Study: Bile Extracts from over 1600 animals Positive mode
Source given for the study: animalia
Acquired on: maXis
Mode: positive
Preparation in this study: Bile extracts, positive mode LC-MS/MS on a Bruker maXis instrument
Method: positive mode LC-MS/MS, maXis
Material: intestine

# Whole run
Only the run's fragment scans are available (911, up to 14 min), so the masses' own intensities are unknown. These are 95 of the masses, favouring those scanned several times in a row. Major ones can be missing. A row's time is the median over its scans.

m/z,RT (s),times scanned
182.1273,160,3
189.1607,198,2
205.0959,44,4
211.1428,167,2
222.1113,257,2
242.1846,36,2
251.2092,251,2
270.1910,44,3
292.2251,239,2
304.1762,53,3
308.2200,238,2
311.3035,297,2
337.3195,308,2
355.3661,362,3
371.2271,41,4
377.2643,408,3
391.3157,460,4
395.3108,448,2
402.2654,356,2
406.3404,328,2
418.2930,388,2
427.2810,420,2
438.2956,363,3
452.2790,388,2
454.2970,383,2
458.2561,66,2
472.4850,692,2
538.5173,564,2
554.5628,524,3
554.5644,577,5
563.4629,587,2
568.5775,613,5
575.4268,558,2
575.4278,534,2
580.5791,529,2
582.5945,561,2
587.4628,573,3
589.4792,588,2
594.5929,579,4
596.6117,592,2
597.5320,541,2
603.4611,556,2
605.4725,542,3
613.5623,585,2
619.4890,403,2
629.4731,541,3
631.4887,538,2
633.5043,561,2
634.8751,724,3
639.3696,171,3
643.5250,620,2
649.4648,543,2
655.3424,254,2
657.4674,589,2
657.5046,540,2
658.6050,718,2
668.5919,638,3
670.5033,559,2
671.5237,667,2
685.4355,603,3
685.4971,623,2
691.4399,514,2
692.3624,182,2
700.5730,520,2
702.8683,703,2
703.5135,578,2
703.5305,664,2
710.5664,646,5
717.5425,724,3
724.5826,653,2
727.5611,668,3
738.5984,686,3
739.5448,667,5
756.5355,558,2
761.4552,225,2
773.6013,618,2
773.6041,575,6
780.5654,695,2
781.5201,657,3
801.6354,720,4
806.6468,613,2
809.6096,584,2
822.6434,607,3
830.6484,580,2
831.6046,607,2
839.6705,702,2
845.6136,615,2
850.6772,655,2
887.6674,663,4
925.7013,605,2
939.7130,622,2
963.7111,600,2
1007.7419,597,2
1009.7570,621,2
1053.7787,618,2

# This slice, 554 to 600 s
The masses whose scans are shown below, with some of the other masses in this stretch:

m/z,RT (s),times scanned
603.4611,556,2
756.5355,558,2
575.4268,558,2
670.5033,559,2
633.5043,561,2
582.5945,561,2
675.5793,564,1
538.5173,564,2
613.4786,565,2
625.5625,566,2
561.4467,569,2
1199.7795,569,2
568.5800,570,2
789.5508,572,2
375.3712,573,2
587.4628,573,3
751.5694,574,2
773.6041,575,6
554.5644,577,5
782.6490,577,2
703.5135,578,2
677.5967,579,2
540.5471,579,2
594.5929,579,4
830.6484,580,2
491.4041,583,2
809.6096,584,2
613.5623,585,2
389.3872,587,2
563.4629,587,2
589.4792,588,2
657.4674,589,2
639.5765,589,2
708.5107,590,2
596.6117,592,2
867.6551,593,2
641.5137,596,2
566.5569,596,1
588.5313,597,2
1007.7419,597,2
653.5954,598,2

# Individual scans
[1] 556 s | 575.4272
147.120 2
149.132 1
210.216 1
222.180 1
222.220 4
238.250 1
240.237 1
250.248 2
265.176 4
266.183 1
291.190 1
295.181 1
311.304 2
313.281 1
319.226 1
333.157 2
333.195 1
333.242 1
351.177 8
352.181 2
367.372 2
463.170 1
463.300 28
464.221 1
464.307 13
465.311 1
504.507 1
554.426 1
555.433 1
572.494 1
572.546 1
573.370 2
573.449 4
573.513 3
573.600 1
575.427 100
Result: Likely formula C33H60O6 ([M+Na]+, ion C33H60NaO6+). This scan alone may not settle the call. Estimated probability 0.72.
Fragment ions: 351.177: C17H28NaO6+; 463.300: C25H44NaO6+; 575.427: C33H60NaO6+ (precursor)
Candidates for C33H60O6 [M+Na]+, with the chance of each: tris(2-ethylhexyl) cyclohexane-1,2,4-tricarboxylate, CCCCC(CC)COC(=O)C1CCC(C(=O)OCC(CC)CCCC)C(C(=O)OCC(CC)CCCC)C1: 22%; tris(2-ethylhexyl) cyclohexane-1,3,5-tricarboxylate, CCCCC(CC)COC(=O)C1CC(C(=O)OCC(CC)CCCC)CC(C(=O)OCC(CC)CCCC)C1: 7%; tris(2-ethylhexyl) cyclohexane-1,2,3-tricarboxylate, CCCCC(CC)COC(=O)C1CCCC(C(=O)OCC(CC)CCCC)C1C(=O)OCC(CC)CCCC: 3%; not listed: 68%

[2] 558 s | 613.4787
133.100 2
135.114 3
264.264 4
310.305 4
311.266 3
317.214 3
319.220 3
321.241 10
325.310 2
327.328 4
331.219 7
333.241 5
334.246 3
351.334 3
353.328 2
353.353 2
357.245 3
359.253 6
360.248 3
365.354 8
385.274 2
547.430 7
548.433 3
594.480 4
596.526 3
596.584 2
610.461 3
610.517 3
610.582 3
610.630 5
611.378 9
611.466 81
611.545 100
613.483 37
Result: Tentative composition C39H65O5+. This scan alone may not settle the call.

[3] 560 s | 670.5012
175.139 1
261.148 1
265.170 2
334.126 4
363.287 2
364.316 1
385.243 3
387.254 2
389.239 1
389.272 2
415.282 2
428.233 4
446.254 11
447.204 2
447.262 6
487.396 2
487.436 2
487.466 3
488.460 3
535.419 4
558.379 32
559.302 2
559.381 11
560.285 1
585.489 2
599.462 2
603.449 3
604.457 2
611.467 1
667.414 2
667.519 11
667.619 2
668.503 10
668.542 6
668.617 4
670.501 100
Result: Ranked ion formulas (unconfirmed): C41H68NO6+, score 0.17. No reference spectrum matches.

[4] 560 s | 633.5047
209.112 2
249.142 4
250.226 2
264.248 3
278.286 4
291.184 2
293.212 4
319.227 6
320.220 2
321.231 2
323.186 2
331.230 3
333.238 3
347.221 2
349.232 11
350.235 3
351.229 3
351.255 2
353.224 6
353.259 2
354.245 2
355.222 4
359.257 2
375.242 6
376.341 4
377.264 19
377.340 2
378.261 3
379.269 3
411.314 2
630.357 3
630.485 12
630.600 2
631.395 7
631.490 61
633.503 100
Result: Tentative composition C39H69O6+. This scan alone may not settle the call.

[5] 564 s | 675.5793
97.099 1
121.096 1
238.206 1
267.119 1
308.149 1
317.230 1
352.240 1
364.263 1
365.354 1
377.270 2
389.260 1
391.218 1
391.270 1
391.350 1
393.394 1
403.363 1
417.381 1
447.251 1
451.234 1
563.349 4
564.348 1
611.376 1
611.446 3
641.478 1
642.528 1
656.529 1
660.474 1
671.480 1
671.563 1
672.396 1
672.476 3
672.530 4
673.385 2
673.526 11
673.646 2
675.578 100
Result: Low-mass fragments fit 121.096 C4H13N2O2+, 97.099 C7H13+. Formula: undetermined. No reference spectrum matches.

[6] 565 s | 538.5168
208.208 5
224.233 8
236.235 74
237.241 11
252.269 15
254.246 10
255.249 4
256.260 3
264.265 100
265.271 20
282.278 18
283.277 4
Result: ceramide; Cer 34:1;O2; C34H67NO3; [M+H]+. Sum composition; the individual chains are not resolved.
Fragment ions: 236.235: C16H30N+; 252.269: C17H34N+; 254.246: C16H32NO+; 264.265: C18H34N+; 282.278: C18H36NO+

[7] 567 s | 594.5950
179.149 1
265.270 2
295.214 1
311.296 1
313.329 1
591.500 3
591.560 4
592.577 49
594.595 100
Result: Ranked ion formulas (unconfirmed): C42H76N+, score 0.16. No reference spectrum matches.

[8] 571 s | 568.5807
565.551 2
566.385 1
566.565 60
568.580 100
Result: Likely inorganic or metal-containing ion. This scan alone may not settle the call. Estimated probability 0.64.

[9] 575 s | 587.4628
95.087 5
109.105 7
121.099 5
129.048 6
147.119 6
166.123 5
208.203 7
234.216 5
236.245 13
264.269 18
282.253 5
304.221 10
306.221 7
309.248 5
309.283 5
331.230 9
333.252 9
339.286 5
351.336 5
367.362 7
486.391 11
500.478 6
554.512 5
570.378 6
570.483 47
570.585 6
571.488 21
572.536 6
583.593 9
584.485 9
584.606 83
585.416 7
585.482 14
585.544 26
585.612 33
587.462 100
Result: Tentative composition C35H64NaO5+. This scan alone may not settle the call.

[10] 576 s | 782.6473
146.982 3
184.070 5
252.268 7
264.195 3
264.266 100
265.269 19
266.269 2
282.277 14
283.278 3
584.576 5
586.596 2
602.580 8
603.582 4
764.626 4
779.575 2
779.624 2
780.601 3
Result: Fragments are those of a hexosylceramide. Mass fits HexCer 18:1;O2/22:1, C46H87NO8, as [M+H]+. Double-bond positions are not determined.
Fragment ions: 252.268: C17H34N+; 264.266: C18H34N+; 282.277: C18H36NO+; 584.576: C40H74NO+; 602.580: C40H76NO2+

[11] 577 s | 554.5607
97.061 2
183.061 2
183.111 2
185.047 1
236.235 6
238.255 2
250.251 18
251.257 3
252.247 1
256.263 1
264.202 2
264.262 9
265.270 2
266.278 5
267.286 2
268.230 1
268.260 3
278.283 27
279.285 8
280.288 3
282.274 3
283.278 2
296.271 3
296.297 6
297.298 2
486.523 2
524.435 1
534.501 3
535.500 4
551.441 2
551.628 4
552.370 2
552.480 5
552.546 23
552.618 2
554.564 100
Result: Ranked ion formulas (unconfirmed): C39H72N+, score 0.09. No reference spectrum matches.

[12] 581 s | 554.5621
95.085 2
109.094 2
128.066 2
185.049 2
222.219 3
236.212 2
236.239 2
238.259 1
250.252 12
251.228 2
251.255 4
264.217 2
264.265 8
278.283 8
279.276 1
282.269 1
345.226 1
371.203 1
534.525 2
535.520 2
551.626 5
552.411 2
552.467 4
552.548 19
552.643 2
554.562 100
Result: Ranked ion formulas (unconfirmed): C39H72N+, score 0.54. Under C39H72N+: peaks explained: 278.283 C19H36N+, 264.265 C18H34N+, 250.252 C17H32N+, 222.219 C15H28N+, 95.085 C7H11+. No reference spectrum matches.

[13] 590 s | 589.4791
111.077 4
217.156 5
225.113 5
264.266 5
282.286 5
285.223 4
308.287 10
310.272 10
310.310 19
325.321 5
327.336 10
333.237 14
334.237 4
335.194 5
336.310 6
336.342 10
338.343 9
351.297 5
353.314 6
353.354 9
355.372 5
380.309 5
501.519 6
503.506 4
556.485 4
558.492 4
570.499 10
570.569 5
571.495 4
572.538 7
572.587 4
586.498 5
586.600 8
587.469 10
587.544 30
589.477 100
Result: The ion is C35H66NaO5+. This scan alone may not settle the call.

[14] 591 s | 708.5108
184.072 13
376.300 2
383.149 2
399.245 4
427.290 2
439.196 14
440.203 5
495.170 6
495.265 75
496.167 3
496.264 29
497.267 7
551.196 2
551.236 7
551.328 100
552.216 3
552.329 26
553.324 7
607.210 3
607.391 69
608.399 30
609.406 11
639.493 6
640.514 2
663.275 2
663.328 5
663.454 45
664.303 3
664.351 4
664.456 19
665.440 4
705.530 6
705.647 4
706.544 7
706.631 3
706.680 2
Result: Losses from the precursor: C2H7N to 663.454. Ranked ion formulas (unconfirmed): C37H75NO9P+, score 0.34. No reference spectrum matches.

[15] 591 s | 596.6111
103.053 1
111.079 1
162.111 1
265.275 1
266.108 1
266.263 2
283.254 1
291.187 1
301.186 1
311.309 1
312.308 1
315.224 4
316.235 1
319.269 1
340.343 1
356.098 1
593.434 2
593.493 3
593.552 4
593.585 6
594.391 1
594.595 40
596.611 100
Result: Ranked ion formulas (unconfirmed): C42H78N+, score 0.14. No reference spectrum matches.

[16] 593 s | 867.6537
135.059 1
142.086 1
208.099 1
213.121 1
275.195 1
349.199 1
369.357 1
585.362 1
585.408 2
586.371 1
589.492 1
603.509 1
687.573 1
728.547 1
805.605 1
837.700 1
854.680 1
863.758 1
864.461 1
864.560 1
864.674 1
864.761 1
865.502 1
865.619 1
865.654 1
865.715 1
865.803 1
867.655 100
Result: Tentative composition C49H92N2O8P+. This scan alone may not settle the call.

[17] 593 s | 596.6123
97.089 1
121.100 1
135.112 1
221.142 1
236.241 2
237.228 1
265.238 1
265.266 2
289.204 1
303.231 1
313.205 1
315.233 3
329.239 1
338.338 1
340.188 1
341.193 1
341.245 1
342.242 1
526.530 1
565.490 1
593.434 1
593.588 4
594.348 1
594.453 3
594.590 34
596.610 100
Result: Ranked ion formulas (unconfirmed): C42H78N+, score 0.20. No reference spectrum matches.

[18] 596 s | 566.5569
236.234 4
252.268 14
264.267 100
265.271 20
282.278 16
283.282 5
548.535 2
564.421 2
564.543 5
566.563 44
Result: Ranked ion formulas (unconfirmed): C35H72N3O2+, score 0.51. If right, neutral C35H71N3O2, [M+H]+. Under C35H72N3O2+: fragments: 282.278 C18H36NO+, 264.267 C18H34N+, 252.268 C17H34N+. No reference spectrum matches.

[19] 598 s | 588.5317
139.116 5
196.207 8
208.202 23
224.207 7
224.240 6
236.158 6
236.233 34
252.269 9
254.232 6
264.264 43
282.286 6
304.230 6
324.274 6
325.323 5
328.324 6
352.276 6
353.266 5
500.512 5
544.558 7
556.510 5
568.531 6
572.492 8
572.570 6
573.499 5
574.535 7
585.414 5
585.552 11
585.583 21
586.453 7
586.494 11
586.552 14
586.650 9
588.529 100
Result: Tentative composition C38H70NO3+. Some main peaks are unassigned, so the spectrum may be mixed.

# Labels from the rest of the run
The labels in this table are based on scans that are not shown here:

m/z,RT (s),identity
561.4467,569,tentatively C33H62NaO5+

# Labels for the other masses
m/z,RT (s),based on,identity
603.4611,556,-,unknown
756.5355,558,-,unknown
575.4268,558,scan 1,probably C33H60O6 [M+Na]+
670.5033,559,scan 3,unknown
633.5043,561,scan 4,tentatively C39H69O6+
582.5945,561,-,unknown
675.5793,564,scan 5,unknown
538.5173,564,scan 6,"Cer 34:1;O2, C34H67NO3 [M+H]+"
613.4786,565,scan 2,tentatively C39H65O5+
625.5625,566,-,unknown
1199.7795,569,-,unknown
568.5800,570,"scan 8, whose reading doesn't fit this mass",unknown
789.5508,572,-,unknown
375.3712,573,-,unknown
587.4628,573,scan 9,tentatively C35H64NaO5+
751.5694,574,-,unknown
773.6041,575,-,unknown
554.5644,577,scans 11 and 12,unknown
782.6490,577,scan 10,"HexCer 18:1;O2/22:1, C46H87NO8 [M+H]+"
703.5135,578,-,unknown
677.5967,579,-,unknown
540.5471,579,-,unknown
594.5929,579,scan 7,unknown
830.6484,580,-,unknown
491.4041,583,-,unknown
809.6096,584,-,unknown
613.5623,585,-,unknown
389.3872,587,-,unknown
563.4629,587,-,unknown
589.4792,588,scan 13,probably C35H66NaO5+
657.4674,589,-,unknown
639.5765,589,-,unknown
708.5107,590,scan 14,unknown
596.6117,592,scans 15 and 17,unknown
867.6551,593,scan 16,tentatively C49H92N2O8P+
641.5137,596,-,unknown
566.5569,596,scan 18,unknown
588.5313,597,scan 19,tentatively C38H70NO3+ (the spectrum may be mixed)
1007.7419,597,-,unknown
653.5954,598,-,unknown